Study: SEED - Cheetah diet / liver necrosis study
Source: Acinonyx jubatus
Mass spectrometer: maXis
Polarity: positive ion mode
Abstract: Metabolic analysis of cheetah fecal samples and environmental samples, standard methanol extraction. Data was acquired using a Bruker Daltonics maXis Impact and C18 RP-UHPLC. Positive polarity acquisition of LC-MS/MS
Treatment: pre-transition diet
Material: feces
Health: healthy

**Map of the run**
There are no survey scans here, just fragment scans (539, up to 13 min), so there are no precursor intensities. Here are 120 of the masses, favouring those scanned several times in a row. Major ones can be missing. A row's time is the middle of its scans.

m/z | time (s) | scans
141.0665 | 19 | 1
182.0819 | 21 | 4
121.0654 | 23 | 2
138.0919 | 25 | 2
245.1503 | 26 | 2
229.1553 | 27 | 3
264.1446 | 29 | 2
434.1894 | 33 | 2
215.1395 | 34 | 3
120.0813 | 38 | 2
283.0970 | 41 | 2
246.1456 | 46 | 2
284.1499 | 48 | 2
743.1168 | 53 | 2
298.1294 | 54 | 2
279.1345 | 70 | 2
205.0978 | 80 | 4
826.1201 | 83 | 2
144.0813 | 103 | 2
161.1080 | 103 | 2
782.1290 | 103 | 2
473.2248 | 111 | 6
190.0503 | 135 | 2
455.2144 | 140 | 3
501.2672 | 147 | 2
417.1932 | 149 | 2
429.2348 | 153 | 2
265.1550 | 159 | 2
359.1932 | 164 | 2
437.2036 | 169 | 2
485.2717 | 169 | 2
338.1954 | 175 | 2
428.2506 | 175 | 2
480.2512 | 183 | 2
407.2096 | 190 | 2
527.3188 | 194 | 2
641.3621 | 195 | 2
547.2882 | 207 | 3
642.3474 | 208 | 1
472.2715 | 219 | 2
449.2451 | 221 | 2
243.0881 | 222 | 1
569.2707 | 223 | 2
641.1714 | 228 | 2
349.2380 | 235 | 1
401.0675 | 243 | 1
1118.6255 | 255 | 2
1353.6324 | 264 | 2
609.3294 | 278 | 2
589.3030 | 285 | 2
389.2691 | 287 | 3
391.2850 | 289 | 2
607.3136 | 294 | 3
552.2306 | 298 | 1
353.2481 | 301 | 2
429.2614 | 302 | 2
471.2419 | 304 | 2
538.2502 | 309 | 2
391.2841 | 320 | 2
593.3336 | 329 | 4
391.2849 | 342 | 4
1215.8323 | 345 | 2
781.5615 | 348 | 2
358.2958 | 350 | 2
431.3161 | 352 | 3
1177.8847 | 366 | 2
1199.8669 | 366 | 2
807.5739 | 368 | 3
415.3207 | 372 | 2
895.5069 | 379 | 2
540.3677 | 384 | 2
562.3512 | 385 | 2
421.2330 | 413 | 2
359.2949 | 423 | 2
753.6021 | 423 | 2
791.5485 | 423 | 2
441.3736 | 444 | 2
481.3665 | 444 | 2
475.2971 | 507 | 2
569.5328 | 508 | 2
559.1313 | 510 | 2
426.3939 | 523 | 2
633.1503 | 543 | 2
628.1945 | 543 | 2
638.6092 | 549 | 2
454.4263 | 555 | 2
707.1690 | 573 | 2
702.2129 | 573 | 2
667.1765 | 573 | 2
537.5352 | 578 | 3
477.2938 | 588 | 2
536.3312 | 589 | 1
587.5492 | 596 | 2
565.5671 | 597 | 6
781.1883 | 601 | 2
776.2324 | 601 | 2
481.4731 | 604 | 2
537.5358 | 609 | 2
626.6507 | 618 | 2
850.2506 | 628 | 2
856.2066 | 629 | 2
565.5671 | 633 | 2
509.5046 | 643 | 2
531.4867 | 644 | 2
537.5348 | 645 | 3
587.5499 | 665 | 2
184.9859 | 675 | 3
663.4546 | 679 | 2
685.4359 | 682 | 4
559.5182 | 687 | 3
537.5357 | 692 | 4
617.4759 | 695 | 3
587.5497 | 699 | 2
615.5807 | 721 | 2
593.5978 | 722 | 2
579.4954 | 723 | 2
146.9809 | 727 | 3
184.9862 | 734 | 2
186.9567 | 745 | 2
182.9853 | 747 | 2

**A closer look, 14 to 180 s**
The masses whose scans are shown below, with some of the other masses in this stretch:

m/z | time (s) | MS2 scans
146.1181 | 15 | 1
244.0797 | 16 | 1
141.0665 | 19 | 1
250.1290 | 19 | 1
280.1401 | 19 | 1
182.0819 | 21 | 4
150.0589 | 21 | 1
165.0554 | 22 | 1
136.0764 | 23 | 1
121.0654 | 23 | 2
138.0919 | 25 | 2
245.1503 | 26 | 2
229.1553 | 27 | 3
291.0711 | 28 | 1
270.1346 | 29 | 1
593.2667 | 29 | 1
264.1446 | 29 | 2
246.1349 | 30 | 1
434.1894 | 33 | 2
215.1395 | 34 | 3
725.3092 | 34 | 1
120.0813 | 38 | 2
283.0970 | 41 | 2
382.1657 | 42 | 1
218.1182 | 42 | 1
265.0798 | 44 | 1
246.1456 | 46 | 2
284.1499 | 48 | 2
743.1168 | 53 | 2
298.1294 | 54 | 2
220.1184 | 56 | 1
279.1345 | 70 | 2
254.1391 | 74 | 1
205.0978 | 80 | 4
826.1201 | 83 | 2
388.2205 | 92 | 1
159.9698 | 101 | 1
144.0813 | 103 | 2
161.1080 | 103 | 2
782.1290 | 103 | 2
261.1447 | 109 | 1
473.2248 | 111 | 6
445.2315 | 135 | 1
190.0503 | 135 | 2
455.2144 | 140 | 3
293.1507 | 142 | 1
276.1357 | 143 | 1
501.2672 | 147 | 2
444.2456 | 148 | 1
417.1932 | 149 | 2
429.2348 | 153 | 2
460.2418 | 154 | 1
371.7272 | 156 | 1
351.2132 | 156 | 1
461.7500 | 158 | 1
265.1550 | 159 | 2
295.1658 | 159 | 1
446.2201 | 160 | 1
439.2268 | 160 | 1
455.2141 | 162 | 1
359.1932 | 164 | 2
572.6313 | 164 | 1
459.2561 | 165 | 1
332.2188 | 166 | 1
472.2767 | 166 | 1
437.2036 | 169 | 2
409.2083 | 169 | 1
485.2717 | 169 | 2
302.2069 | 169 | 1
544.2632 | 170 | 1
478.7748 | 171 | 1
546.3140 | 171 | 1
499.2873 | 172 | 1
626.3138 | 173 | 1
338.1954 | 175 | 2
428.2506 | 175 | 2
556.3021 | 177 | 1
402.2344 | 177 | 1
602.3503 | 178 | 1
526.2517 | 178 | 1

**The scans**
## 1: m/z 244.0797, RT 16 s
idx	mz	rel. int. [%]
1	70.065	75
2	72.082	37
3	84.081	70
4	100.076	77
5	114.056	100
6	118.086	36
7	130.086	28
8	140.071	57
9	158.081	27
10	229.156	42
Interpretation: Likely formula C8H15NO6 ([M+Na]+, ion C8H15NNaO6+). Class: Organooxygen compounds. Another ion of the same compound would help confirm this.
Peaks: 70.065: C4H8N+; 72.082: C4H10N+; 84.081: C5H10N+; 100.076: C5H10NO+; 114.056: C5H8NO2+; 118.086: C5H12NO2+; 140.071: C7H10NO2+

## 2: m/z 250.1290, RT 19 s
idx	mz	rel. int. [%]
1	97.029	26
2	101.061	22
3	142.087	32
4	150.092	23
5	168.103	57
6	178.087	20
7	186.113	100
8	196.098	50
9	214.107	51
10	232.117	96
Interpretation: Likely formula C10H19NO6 ([M+H]+, ion C10H20NO6+).
Ranked candidates for C10H19NO6 [M+H]+: O=C(O)CCCCNCC(=O)C(O)C(O)CO (in silico): 6%; O=C(O)CCCCNCC1(O)OCC(O)C1O: 5%; something else: 89%
Peaks: 97.029: C5H5O2+; 101.061: C5H9O2+; 142.087: C7H12NO2+; 150.092: C9H12NO+; 168.103: C9H14NO2+; 178.087: C10H12NO2+; 186.113: C9H16NO3+ loss of CH2O2 + H2O; 196.098: C10H14NO3+ loss of 3 H2O; 232.117: C10H18NO5+ loss of H2O

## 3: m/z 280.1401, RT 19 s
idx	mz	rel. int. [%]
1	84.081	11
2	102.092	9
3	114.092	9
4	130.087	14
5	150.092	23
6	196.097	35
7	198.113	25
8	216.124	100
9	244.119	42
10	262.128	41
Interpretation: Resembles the [M+H]+ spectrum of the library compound (CC(C)(C)C(N)C(=O)OCC(=O)C(O)C(O)C(O)CO, m/z 294.1547); the precursor differs by -CH2. Formula C11H21NO7, [M+H]+. Treat the relationship as a lead only.
Peaks: 84.081: C5H10N+; 102.092: C5H12NO+; 114.092: C6H12NO+; 130.087: C6H12NO2+; 150.092: C9H12NO+; 196.097: C10H14NO3+; 198.113: C10H16NO3+; 216.124: C10H18NO4+ loss of CH2O2 + H2O; 244.119: C11H18NO5+ loss of 2 H2O; 262.128: C11H20NO6+ loss of H2O

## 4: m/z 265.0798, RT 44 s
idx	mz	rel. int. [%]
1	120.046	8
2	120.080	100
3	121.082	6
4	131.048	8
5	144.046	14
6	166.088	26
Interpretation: Ranked ion formulas (unconfirmed): C10H12F3N2O3+ 0.14.

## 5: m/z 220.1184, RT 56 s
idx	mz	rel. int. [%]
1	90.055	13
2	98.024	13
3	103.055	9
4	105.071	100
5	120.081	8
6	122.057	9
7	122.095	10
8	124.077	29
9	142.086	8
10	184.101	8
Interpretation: [M+H]+ of C9H17NO5, probably pantothenic acid, CC(C)(CO)C(O)C(=O)NCCC(=O)O. Class: Organooxygen compounds.
Ranked candidates for C9H17NO5 [M+H]+: pantothenic acid, CC(C)(CO)C(O)C(=O)NCCC(=O)O: 78%; something else: 22%
Peaks: 90.055: C3H8NO2+; 98.024: C4H4NO2+; 103.055: C8H7+; 105.071: C8H9+; 120.081: C8H10N+; 124.077: C7H10NO+

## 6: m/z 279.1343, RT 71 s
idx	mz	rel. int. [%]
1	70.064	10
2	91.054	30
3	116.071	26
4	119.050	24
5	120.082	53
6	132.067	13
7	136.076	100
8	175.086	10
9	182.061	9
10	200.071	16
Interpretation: [M+H]+ of C14H18N2O4; probably tyrosyl-proline, NC(Cc1ccc(O)cc1)C(=O)N1CCCC1C(=O)O or a near isomer. Class: Carboxylic acids and derivatives.
Peaks: 91.054: C7H7+; 116.071: C5H10NO2+; 119.050: C8H7O+; 120.082: C8H10N+; 132.067: C5H10NO3+; 136.076: C8H10NO+; 182.061: C12H8NO+; 200.071: C12H10NO2+

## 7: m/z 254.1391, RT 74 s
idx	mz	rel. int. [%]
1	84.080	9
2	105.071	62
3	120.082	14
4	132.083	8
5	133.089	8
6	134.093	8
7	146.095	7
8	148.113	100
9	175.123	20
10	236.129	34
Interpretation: Likely formula C13H19NO4 ([M+H]+, ion C13H20NO4+).
Peaks: 84.080: C5H10N+; 105.071: C8H9+; 148.113: C10H14N+; 236.129: C13H18NO3+ loss of H2O

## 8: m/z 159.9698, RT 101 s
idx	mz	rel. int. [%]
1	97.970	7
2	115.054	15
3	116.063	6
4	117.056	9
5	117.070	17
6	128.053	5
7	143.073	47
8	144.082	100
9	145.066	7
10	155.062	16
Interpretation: No confident match or formula.

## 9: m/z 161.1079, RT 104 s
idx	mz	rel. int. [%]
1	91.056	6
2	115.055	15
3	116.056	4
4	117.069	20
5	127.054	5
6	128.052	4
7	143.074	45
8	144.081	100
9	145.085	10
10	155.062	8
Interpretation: [M+H]+ of C10H12N2, probably Tryptamine, NCCc1c[nH]c2ccccc12. Class: Indoles and derivatives.
Ranked candidates for C10H12N2 [M+H]+: Tryptamine, NCCc1c[nH]c2ccccc12: 83%; something else: 17%
Peaks: 115.055: C9H7+ loss of CH6N2; 143.074: C10H9N+•; 144.081: C10H10N+ loss of NH3

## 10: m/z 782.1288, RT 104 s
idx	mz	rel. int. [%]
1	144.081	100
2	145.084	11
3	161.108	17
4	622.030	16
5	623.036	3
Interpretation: Small ions: 161.108 C10H13N2+, 144.081 C10H10N+.

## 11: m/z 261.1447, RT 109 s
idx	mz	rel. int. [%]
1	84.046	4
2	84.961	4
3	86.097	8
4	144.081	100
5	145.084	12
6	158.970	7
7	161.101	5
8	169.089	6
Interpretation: Likely formula C11H20N2O5 ([M+H]+, ion C11H21N2O5+). Class: Carboxylic acids and derivatives.
Peaks: 86.097: C5H12N+; 144.081: C10H10N+

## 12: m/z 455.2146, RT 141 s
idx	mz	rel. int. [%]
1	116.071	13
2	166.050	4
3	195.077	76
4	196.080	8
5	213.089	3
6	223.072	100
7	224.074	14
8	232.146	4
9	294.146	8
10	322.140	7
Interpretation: Ion formula probably C20H31N4O8+. This spectrum alone may not be enough to confirm it.
Peaks: 116.071: C5H10NO2+; 195.077: C9H11N2O3+; 223.072: C10H11N2O4+; 294.146: C14H20N3O4+; 322.140: C15H20N3O5+

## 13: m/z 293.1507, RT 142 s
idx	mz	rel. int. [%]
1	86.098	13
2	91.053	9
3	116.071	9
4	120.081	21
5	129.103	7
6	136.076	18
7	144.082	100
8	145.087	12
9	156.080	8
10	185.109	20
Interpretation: Ion formula probably C15H21N2O4+.
Ranked candidates for C15H20N2O4 [M+H]+: NCCc1cn(C2OC(CO)C(O)C2O)c2ccccc12 (in silico): 15%; something else: 85%
Peaks: 116.071: C5H10NO2+; 120.081: C8H10N+; 129.103: C6H13N2O+; 136.076: C8H10NO+; 144.082: C10H10N+; 185.109: C12H13N2+

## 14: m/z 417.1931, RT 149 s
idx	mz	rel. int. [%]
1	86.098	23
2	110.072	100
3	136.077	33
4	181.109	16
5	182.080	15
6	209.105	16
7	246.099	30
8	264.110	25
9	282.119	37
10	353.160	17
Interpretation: Small ions: 136.077 C8H10NO+.

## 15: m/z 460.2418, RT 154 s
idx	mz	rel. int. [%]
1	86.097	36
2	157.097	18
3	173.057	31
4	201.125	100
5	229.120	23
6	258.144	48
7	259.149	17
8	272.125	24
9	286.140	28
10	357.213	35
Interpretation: Ion formula probably C19H34N5O8+.
Peaks: 86.097: C5H12N+; 157.097: C7H13N2O2+; 173.057: C6H9N2O4+; 201.125: C9H17N2O3+; 229.120: C10H17N2O4+; 258.144: C11H20N3O4+; 272.125: C11H18N3O5+; 286.140: C12H20N3O5+

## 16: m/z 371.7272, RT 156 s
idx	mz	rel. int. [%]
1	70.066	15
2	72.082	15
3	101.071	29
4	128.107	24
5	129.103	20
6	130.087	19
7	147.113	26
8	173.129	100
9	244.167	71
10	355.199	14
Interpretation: Small ions: 147.113 C6H15N2O2+, 130.087 C6H12NO2+, 101.071 C4H9N2O+, 72.082 C4H10N+, 70.066 C4H8N+.

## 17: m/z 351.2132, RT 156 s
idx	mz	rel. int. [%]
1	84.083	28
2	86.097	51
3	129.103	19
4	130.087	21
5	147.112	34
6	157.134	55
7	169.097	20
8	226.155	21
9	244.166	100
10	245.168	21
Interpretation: Small ions: 129.103 C6H13N2O+, 86.097 C5H12N+.

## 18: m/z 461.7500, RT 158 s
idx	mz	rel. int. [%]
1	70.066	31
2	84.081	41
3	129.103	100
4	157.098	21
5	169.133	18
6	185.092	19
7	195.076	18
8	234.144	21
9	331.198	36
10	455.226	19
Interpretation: Small ions: 84.081 C5H10N+, 70.066 C4H8N+.

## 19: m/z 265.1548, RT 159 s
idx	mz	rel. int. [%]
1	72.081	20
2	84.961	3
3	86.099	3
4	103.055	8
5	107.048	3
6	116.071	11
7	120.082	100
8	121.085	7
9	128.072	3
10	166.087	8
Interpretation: Likely formula C14H20N2O3 ([M+H]+, ion C14H21N2O3+). Class: Carboxylic acids and derivatives.
Ranked candidates for C14H20N2O3 [M+H]+: Valylphenylalanine, CC(C)C(N)C(=O)NC(Cc1ccccc1)C(=O)O: 10%; something else: 90%
Peaks: 72.081: C4H10N+; 103.055: C8H7+; 116.071: C5H10NO2+; 120.082: C8H10N+; 166.087: C9H12NO2+ loss of C5H9NO

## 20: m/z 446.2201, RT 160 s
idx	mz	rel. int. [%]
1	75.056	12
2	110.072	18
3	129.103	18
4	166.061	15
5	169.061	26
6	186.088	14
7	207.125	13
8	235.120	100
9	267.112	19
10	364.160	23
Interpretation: Small ions: 169.061 C7H9N2O3+, 75.056 C2H7N2O+. Ranked ion formulas (unconfirmed): C25H28N5O3+ 0.08.

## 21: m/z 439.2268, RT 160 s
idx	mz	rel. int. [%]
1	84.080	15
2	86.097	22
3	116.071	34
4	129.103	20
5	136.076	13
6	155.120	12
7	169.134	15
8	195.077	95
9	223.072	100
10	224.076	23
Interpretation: Small ions: 129.103 C6H13N2O+, 116.071 C5H10NO2+, 86.097 C5H12N+, 84.080 C5H10N+. Ranked ion formulas (unconfirmed): C22H35N2O5S+ 0.23.

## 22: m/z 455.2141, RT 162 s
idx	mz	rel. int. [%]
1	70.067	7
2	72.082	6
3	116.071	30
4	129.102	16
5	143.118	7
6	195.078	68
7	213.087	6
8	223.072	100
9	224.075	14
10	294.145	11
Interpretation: Small ions: 116.071 C5H10NO2+, 72.082 C4H10N+.

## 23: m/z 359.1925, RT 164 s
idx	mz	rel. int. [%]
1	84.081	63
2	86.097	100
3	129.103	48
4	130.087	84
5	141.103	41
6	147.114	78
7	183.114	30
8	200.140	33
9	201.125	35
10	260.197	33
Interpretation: Small ions: 86.097 C5H12N+, 84.081 C5H10N+. Ranked ion formulas (unconfirmed): C15H27N4O6+ 0.10.

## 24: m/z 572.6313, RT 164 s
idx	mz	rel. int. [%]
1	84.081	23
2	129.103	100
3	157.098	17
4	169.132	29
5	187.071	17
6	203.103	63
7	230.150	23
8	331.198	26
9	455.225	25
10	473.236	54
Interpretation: Small ions: 129.103 C6H13N2O+, 84.081 C5H10N+.

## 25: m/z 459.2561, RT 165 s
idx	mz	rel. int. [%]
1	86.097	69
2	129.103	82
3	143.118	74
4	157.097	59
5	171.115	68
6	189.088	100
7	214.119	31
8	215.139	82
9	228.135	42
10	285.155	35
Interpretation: Small ions: 86.097 C5H12N+.

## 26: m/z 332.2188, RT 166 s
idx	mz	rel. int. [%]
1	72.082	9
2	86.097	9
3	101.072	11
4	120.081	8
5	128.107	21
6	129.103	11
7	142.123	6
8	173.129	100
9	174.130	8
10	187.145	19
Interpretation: Likely formula C15H29N3O5 ([M+H]+, ion C15H30N3O5+). Class: Carboxylic acids and derivatives.
Ranked candidates for C15H29N3O5 [M+H]+: Thr-Val-Ile, CCC(C)C(NC(=O)C(NC(=O)C(N)C(C)O)C(C)C)C(=O)O: 19%; Thr-Val-Leu, CC(C)CC(NC(=O)C(NC(=O)C(N)C(C)O)C(C)C)C(=O)O: 17%; something else: 64%
Peaks: 86.097: C5H12N+; 101.072: C4H9N2O+; 120.081: C8H10N+; 128.107: C7H14NO+; 129.103: C6H13N2O+; 142.123: C8H16NO+; 173.129: C8H17N2O2+; 187.145: C9H19N2O2+

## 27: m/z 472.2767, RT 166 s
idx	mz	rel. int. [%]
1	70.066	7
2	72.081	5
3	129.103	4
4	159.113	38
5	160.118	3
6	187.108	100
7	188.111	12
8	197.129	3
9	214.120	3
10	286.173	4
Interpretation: Ion formula probably C21H38N5O7+.
Peaks: 70.066: C4H8N+; 72.081: C4H10N+; 159.113: C7H15N2O2+; 187.108: C8H15N2O3+

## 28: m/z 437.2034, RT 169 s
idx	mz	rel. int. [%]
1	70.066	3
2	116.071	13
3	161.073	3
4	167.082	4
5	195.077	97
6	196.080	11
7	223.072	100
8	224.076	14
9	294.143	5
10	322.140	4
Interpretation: Ion formula probably C20H29N4O7+.
Peaks: 116.071: C5H10NO2+; 167.082: C8H11N2O2+; 195.077: C9H11N2O3+; 223.072: C10H11N2O4+

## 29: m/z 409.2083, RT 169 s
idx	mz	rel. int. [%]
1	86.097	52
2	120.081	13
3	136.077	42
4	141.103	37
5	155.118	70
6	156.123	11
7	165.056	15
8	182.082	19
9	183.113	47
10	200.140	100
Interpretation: [M+H]+ of C19H28N4O6; a weak lead is Asn-Leu-Tyr, CC(C)CC(NC(=O)C(N)CC(N)=O)C(=O)NC(Cc1ccc(O)cc1)C(=O)O or something close to it. Class: Polypeptides.
Ranked candidates for C19H28N4O6 [M+H]+: Asn-Leu-Tyr, CC(C)CC(NC(=O)C(N)CC(N)=O)C(=O)NC(Cc1ccc(O)cc1)C(=O)O: 42%; Asn-Ile-Tyr, CCC(C)C(NC(=O)C(N)CC(N)=O)C(=O)NC(Cc1ccc(O)cc1)C(=O)O: 10%; something else: 48%
Peaks: 86.097: C5H12N+; 120.081: C8H10N+; 136.077: C8H10NO+; 141.103: C7H13N2O+; 155.118: C8H15N2O+; 165.056: C9H9O3+; 182.082: C9H12NO3+; 183.113: C9H15N2O2+; 200.140: C9H18N3O2+

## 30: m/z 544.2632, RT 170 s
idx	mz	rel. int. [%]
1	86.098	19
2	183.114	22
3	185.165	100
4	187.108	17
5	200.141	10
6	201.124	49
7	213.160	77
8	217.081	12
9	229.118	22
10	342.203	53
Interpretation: Small ions: 86.098 C5H12N+.

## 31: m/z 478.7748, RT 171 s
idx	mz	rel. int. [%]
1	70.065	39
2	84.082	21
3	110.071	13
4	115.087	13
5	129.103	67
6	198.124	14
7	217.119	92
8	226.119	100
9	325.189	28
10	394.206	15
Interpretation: Small ions: 115.087 C5H11N2O+, 110.071 C5H8N3+, 84.082 C5H10N+, 70.065 C4H8N+.

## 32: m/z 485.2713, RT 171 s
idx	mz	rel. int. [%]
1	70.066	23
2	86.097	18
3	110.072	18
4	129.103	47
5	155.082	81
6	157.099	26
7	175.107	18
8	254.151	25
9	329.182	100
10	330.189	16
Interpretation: Likely formula C21H36N6O7 ([M+H]+, ion C21H37N6O7+).
Peaks: 70.066: C4H8N+; 86.097: C5H12N+; 110.072: C5H8N3+; 129.103: C6H13N2O+; 155.082: C7H11N2O2+; 254.151: C12H20N3O3+; 329.182: C14H25N4O5+

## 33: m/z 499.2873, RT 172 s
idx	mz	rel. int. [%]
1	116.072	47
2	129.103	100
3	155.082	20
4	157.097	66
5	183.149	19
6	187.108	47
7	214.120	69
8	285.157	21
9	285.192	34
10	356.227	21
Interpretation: Ion formula probably C22H39N6O7+.
Ranked candidates for C22H38N6O7 [M+H]+: CC(NC(=O)C(NC(=O)CNC(=O)C(NC(=O)CN)C(C)C)C(C)C)C(=O)N1CCCC1C(=O)O: 23%; CC(NC(=O)C(N)C(C)C)C(=O)N1CCCC1C(=O)NCC(=O)NC(C(=O)NCC(=O)O)C(C)C: 3%; CCC(C)C(NC(=O)CNC(=O)C(NC(=O)C(N)CC(N)=O)C(C)C)C(=O)N1CCCC1C(=O)O (in silico): 3%; something else: 71%
Peaks: 129.103: C6H13N2O+; 155.082: C7H11N2O2+; 157.097: C7H13N2O2+; 183.149: C10H19N2O+; 187.108: C8H15N2O3+; 214.120: C9H16N3O3+; 285.157: C12H21N4O4+; 285.192: C13H25N4O3+

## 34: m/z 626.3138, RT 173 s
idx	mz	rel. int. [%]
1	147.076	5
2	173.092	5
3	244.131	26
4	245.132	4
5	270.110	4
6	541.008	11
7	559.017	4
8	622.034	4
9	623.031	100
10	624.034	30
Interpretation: Ion formula probably C27H44N7O10+. Much of the strong signal is not assigned to this ion.

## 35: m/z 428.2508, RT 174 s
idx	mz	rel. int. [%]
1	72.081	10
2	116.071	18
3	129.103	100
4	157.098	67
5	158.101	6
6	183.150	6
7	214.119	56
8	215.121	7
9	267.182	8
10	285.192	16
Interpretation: [M+H]+ of C19H33N5O6; a weak lead is CC(C)C(NC(=O)CN)C(=O)NCC(=O)NC(C(=O)N1CCCC1C(=O)O)C(C)C or something close to it. Class: Polypeptides.
Peaks: 72.081: C4H10N+; 116.071: C5H10NO2+; 129.103: C6H13N2O+; 157.098: C7H13N2O2+; 183.150: C10H19N2O+; 214.119: C9H16N3O3+; 285.192: C13H25N4O3+

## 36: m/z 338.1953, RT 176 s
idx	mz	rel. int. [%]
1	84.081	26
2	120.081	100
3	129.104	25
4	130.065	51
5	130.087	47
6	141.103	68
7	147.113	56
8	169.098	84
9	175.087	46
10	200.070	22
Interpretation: Small ions: 147.113 C6H15N2O2+, 130.065 C9H8N+, 129.104 C6H13N2O+, 120.081 C8H10N+, 84.081 C5H10N+.

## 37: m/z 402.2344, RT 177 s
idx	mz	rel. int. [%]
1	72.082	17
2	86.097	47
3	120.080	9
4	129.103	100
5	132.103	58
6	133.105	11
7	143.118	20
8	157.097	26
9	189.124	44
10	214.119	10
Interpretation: Likely formula C17H31N5O6 ([M+H]+, ion C17H32N5O6+).
Ranked candidates for C17H31N5O6 [M+H]+: CC(C)CC(NC(=O)CNC(=O)CNC(=O)C(NC(=O)CN)C(C)C)C(=O)O (in silico): 19%; something else: 81%
Peaks: 72.082: C4H10N+; 86.097: C5H12N+; 120.080: C8H10N+; 129.103: C6H13N2O+; 132.103: C6H14NO2+; 143.118: C7H15N2O+; 157.097: C7H13N2O2+; 189.124: C8H17N2O3+; 214.119: C9H16N3O3+

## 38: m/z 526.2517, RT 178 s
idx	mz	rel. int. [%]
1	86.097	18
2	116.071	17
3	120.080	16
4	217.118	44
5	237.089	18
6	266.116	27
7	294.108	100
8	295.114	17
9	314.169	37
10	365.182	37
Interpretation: Ion formula probably C22H40NO13+. Another ion of the same compound would help confirm this. Much of the strong signal is not assigned to this ion.

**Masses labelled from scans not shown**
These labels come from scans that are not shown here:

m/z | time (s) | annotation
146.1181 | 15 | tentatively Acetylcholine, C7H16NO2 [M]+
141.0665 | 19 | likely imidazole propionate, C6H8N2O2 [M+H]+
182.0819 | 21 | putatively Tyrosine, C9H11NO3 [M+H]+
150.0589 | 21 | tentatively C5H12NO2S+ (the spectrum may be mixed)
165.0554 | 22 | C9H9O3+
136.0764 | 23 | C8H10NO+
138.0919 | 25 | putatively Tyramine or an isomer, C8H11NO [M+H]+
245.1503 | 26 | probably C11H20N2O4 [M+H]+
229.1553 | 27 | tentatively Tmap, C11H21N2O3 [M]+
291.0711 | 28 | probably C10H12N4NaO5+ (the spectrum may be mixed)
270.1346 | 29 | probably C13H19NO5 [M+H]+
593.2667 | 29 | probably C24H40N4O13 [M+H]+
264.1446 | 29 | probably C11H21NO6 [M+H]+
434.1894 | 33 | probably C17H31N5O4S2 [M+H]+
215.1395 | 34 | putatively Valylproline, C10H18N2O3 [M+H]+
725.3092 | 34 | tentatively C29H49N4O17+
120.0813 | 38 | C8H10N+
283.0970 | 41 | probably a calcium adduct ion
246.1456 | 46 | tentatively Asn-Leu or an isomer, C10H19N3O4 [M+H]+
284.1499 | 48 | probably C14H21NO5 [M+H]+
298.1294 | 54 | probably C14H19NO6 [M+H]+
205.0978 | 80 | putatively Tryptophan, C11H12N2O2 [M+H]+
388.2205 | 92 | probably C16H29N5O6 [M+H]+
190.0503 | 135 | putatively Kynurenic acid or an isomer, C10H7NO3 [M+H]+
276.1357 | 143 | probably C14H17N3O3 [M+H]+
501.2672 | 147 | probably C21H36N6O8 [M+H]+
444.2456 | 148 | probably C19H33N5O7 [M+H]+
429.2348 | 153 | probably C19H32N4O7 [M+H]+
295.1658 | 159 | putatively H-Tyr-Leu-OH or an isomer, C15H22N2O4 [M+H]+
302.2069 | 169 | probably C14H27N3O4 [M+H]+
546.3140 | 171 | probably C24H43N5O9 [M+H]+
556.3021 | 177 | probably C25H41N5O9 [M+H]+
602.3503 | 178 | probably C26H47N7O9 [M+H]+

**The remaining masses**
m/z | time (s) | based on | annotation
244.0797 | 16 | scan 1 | probably C8H15NO6 [M+Na]+
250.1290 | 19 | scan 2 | probably C10H19NO6 [M+H]+
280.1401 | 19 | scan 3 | probably C11H21NO7 [M+H]+
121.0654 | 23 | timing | probably [M+H-NH3]+ of the molecule that gives 138.0919 (putatively Tyramine or an isomer)
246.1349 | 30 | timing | probably [M+H-H2O]+ of the molecule that gives 264.1446 (C11H21NO6)
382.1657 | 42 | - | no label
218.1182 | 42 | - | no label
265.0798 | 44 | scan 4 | no label
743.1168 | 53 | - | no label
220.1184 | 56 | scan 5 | likely pantothenic acid, C9H17NO5 [M+H]+
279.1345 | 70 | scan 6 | likely tyrosyl-proline or an isomer, C14H18N2O4 [M+H]+
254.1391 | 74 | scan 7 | probably C13H19NO4 [M+H]+
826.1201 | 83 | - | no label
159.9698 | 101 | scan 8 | no label
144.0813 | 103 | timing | probably [M+H-NH3]+ of the molecule that gives 161.1080 (likely Tryptamine)
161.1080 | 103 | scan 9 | likely Tryptamine, C10H12N2 [M+H]+
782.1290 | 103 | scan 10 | no label
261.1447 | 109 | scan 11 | probably C11H20N2O5 [M+H]+
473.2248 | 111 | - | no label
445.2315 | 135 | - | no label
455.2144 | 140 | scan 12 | tentatively C20H31N4O8+
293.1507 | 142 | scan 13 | tentatively C15H21N2O4+
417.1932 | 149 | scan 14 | no label
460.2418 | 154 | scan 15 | tentatively C19H34N5O8+
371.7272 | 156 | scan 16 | no label
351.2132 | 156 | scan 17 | no label
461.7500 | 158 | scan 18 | no label
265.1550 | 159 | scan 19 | probably C14H20N2O3 [M+H]+
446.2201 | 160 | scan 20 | no label
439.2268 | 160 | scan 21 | no label
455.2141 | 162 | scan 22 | no label
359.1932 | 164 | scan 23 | no label
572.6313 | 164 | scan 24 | no label
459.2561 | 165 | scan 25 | no label
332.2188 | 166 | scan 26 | probably C15H29N3O5 [M+H]+
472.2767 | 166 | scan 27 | tentatively C21H38N5O7+
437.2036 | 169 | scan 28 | tentatively C20H29N4O7+
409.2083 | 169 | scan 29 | tentatively Asn-Leu-Tyr or an isomer, C19H28N4O6 [M+H]+
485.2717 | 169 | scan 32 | probably C21H36N6O7 [M+H]+
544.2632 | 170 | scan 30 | no label
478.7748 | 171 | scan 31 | no label
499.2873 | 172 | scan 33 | tentatively C22H39N6O7+
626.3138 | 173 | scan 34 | tentatively C27H44N7O10+ (the spectrum may be mixed)
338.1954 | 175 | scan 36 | no label
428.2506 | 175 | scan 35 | tentatively CC(C)C(NC(=O)CN)C(=O)NCC(=O)NC(C(=O)N1CCCC1C(=O)O)C(C)C or an isomer, C19H33N5O6 [M+H]+
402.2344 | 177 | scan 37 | probably C17H31N5O6 [M+H]+
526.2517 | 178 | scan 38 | tentatively C22H40NO13+ (the spectrum may be mixed)

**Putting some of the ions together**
- At 25 s, 2 masses probably come from one molecule, putatively Tyramine or an isomer (C8H11NO): 138.0919 [M+H]+ and 121.0654 [M+H-NH3]+.
- At 29 s, 2 masses probably come from one molecule, C11H21NO6: 264.1446 [M+H]+ and 246.1349 [M+H-H2O]+.
- At 103 s, 2 masses probably come from one molecule, likely Tryptamine (C10H12N2): 161.1080 [M+H]+ and 144.0813 [M+H-NH3]+.